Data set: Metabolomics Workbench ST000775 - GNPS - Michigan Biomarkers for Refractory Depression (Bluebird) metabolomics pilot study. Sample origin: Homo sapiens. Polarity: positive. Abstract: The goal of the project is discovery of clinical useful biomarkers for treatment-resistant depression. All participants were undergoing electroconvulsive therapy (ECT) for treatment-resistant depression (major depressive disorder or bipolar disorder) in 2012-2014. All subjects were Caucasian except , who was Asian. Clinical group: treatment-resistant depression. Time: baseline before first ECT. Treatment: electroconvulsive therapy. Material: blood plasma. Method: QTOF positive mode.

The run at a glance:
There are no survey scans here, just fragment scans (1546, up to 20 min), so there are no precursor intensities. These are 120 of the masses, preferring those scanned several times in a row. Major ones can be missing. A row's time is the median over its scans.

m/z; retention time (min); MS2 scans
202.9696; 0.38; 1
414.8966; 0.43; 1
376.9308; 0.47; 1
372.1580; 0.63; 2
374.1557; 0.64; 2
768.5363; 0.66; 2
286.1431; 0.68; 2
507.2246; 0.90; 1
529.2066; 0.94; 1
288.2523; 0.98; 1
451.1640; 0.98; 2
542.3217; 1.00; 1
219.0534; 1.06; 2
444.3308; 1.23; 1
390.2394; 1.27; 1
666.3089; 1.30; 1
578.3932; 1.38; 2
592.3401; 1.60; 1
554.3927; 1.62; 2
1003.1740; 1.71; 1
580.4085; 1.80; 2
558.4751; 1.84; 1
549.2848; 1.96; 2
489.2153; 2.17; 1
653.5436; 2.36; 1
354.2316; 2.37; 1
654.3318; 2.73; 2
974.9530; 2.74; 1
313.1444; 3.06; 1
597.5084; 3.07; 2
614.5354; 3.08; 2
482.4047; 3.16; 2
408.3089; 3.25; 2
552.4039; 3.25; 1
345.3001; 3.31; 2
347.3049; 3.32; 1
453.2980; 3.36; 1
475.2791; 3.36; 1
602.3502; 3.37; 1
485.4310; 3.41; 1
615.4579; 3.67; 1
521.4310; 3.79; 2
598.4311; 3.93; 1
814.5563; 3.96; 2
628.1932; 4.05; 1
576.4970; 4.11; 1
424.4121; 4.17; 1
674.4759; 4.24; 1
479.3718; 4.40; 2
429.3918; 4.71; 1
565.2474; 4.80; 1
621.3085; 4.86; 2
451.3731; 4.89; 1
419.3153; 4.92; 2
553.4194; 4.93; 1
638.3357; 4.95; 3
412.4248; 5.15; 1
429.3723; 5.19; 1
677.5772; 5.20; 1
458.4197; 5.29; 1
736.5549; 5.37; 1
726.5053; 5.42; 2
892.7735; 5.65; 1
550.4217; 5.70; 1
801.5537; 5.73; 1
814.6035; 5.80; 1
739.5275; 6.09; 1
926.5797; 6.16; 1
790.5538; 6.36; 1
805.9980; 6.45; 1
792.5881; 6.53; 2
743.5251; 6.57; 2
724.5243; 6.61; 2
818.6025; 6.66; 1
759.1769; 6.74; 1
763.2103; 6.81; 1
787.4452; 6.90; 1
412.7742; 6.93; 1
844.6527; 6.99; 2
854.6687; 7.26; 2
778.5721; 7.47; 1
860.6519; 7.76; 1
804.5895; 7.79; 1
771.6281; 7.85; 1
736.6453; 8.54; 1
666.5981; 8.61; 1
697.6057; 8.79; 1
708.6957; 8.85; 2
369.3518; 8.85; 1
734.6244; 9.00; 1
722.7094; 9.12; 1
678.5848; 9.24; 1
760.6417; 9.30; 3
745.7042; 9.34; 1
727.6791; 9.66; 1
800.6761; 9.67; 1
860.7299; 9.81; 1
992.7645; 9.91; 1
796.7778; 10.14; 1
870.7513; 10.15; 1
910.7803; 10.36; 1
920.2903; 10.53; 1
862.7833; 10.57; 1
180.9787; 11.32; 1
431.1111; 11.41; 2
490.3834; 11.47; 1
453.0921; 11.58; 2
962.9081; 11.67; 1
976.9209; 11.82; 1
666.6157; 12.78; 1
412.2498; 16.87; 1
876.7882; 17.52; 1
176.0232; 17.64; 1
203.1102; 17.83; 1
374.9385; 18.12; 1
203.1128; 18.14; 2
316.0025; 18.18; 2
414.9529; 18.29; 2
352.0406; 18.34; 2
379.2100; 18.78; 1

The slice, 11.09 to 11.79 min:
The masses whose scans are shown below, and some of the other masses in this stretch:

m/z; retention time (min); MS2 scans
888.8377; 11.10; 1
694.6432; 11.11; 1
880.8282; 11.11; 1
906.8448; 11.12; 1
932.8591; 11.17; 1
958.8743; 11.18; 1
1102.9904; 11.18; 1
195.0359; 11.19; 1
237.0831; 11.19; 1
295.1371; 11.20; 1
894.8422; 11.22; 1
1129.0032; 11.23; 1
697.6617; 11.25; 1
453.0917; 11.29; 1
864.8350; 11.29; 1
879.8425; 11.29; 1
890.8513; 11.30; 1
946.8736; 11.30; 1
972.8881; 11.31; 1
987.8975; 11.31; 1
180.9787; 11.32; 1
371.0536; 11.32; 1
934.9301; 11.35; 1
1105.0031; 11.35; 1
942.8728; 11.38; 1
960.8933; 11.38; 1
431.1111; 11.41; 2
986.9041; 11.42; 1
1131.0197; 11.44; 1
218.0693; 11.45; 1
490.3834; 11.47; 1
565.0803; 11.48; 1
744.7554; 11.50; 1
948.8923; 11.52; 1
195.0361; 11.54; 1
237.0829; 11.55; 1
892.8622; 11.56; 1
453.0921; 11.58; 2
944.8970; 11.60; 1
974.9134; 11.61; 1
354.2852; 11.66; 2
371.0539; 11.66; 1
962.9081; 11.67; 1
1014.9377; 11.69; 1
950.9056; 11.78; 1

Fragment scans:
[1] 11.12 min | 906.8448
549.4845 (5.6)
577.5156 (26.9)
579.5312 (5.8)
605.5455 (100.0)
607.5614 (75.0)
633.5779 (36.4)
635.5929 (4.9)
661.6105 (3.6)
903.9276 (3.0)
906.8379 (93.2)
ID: Tentative composition C57H110NO6+. What was isolated is the M+2 isotope of that ion.

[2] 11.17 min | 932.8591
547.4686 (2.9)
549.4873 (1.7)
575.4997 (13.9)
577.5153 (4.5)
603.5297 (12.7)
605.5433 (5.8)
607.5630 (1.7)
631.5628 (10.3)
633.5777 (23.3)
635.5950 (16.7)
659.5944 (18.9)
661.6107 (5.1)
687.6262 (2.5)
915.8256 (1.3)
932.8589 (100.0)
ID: Composition C59H114NO6+; not identified further. Class: Glycerolipids.
Peak assignments: 549.4873: C35H65O4+ | 605.5433: C38H71NO4+• | 607.5630: C39H75O4+ | 631.5628: C41H75O4+ | 635.5950: C41H79O4+ | 659.5944: C43H79O4+ | 661.6107: C43H81O4+ | 687.6262: C45H83O4+ | 932.8589: precursor

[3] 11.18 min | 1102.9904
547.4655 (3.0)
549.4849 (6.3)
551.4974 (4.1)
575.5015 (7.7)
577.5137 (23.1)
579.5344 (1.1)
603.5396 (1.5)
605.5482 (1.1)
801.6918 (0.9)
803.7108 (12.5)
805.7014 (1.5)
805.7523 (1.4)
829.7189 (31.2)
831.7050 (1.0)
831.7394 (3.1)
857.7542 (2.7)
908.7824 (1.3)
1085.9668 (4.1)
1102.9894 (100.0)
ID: Tentative composition C69H132NO8+.
Peak assignments: 803.7108: C51H95O6+ | 829.7189: C52H95NO6+• | 831.7394: C53H99O6+ | 857.7542: C55H101O6+ | 1085.9668: C69H129O8+ (loss of NH3) | 1102.9894: precursor

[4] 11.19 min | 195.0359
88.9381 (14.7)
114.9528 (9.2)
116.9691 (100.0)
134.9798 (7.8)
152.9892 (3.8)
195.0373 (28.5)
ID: Reads as inorganic or metal-containing ion.

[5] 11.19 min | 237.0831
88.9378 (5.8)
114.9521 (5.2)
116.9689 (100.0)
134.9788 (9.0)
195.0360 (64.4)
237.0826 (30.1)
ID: Reads as inorganic or metal-containing ion.

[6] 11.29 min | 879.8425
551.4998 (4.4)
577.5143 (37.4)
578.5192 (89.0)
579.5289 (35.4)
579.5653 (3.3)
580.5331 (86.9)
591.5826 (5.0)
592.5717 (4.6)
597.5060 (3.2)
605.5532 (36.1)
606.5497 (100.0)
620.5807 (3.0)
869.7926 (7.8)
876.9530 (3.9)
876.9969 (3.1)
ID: Tentative composition C55H111N2O5+. Another ion of the same compound would help confirm this.

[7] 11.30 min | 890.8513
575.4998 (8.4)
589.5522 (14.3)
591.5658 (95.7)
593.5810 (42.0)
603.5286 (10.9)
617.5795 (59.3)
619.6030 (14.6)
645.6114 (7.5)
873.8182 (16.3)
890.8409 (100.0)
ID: Composition C57H112NO5+; not identified further.

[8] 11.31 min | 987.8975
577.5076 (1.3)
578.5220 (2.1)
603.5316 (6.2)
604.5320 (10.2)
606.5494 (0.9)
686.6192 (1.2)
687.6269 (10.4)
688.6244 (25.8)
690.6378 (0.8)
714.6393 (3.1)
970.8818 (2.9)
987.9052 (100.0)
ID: Tentative composition C62H119N2O6+. Another ion of the same compound would help confirm this.
Peak assignments: 604.5320: C38H70NO4+ | 688.6244: C44H82NO4+ | 714.6393: C46H84NO4+ | 970.8818: C62H116NO6+ (loss of NH3) | 987.9052: precursor

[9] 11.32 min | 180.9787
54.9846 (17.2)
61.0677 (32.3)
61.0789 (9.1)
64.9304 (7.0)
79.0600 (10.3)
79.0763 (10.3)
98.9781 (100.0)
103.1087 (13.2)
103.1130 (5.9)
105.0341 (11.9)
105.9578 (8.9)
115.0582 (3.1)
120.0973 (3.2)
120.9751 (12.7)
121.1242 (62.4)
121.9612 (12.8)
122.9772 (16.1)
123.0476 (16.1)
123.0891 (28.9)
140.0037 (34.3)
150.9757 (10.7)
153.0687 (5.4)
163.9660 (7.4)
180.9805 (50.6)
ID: Reads as inorganic or metal-containing ion.

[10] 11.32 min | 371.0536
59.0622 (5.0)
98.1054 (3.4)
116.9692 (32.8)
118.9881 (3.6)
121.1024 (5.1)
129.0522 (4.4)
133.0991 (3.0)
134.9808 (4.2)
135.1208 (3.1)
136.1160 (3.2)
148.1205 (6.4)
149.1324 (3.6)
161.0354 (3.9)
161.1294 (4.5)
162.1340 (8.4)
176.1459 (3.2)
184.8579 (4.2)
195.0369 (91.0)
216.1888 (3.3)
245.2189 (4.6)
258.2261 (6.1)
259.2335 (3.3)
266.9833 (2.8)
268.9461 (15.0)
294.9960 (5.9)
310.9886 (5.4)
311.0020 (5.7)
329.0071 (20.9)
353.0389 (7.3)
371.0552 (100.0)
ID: Reads as metal adduct ion.

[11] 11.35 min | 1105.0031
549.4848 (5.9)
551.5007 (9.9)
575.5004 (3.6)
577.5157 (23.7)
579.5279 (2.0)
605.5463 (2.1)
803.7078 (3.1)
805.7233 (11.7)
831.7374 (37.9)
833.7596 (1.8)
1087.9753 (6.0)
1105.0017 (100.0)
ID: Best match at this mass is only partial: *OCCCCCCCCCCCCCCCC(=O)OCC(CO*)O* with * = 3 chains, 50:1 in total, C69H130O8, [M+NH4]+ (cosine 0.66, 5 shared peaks).

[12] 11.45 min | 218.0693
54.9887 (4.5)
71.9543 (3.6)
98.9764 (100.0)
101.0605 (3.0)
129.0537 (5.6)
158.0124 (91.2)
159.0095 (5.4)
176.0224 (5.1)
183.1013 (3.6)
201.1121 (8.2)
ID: Probably not a sample metabolite as such: calcium adduct ion, CaC7H16NO4+.

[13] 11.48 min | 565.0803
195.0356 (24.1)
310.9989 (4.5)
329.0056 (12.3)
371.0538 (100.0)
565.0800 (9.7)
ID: Candidate ion formulas, none certain: C27H22N2O8PS+, score 0.10.

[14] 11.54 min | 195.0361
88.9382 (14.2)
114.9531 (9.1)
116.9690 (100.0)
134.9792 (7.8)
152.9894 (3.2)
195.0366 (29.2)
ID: Reads as inorganic or metal-containing ion.

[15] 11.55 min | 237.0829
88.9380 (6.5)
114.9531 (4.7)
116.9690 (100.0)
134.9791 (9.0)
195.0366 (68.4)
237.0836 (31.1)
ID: Reads as inorganic or metal-containing ion.

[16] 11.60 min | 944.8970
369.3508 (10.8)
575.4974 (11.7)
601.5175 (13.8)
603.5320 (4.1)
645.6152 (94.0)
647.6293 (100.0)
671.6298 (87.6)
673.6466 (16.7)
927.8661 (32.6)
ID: Tentative composition C61H118NO5+. Class: Glycerolipids.
Peak assignments: 369.3508: C27H45+ | 603.5320: C39H71O4+ | 645.6152: C43H81O3+ | 671.6298: C45H83O3+ | 673.6466: C45H85O3+

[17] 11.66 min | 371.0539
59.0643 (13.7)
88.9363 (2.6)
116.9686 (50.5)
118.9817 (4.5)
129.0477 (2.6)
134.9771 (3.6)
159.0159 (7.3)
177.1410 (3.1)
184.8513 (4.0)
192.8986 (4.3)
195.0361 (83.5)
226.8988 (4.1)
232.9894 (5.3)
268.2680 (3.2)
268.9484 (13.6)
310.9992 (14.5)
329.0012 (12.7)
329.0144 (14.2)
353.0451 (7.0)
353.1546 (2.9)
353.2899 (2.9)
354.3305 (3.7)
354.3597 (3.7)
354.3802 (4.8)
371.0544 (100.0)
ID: Reads as metal adduct ion.

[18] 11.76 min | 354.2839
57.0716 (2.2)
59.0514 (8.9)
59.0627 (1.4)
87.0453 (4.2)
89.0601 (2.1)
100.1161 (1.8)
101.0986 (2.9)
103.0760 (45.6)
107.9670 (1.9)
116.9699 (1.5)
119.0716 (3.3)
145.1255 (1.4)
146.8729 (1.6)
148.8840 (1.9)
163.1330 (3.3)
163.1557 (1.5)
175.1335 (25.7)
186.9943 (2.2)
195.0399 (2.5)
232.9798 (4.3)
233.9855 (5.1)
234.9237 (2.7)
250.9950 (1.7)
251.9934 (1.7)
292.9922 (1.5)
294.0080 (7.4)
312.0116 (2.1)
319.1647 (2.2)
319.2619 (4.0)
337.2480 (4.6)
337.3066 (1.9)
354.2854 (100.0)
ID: C17H40NO6+; most likely C17H36O6 as [M+NH4]+. No structure assigned. Class: Organooxygen compounds.
Peak assignments: 87.0453: C4H7O2+ | 89.0601: C4H9O2+ | 103.0760: C5H11O2+ | 119.0716: C5H11O3+ | 163.1330: C8H19O3+ (loss of C9H21NO3) | 175.1335: C9H19O3+ | 354.2854: precursor
Candidates for C17H36O6 [M+NH4]+, with the chance of each: 0.35 CCCCOCCOCCOCOCCOCCOCCCC | 0.65 not listed

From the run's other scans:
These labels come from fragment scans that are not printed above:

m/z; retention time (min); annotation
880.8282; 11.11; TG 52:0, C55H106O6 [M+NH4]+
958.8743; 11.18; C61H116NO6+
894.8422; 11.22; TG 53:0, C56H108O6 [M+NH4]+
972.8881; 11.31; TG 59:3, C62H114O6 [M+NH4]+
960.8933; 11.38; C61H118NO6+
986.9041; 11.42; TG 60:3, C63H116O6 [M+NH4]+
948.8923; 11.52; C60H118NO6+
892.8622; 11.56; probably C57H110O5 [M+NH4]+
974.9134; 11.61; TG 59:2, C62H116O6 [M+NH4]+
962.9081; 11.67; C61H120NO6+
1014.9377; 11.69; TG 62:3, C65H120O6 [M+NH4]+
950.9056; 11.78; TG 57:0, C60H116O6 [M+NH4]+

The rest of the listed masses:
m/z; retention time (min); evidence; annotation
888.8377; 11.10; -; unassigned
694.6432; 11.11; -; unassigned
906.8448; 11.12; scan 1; perhaps an isotope peak of C57H110NO6+
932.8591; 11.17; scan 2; C59H114NO6+
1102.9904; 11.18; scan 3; tentatively C69H132NO8+
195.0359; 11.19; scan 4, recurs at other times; probably an inorganic or metal-containing ion (perhaps background, or a peak's tail)
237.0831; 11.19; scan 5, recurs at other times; probably an inorganic or metal-containing ion (perhaps background, or a peak's tail)
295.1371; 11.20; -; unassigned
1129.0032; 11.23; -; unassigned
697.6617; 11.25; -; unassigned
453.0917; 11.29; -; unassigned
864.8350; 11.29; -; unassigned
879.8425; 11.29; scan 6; tentatively C55H111N2O5+
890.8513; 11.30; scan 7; probably C57H112NO5+
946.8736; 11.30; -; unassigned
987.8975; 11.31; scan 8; tentatively C62H119N2O6+
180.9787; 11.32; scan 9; probably an inorganic or metal-containing ion
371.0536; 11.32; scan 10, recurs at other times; probably a metal adduct ion (perhaps background, or a peak's tail)
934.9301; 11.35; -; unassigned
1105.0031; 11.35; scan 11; unassigned
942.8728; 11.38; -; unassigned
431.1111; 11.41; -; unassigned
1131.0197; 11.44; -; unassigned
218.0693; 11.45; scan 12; probably a calcium adduct ion
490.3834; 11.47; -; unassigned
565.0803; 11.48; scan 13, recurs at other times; unassigned (perhaps background, or a peak's tail)
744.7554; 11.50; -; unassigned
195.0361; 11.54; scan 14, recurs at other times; probably an inorganic or metal-containing ion (perhaps background, or a peak's tail)
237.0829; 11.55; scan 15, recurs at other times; probably an inorganic or metal-containing ion (perhaps background, or a peak's tail)
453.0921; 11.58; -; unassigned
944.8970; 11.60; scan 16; tentatively C61H118NO5+
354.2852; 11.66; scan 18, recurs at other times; probably C17H36O6 [M+NH4]+ (perhaps background, or a peak's tail)
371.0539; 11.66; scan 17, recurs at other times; probably a metal adduct ion (perhaps background, or a peak's tail)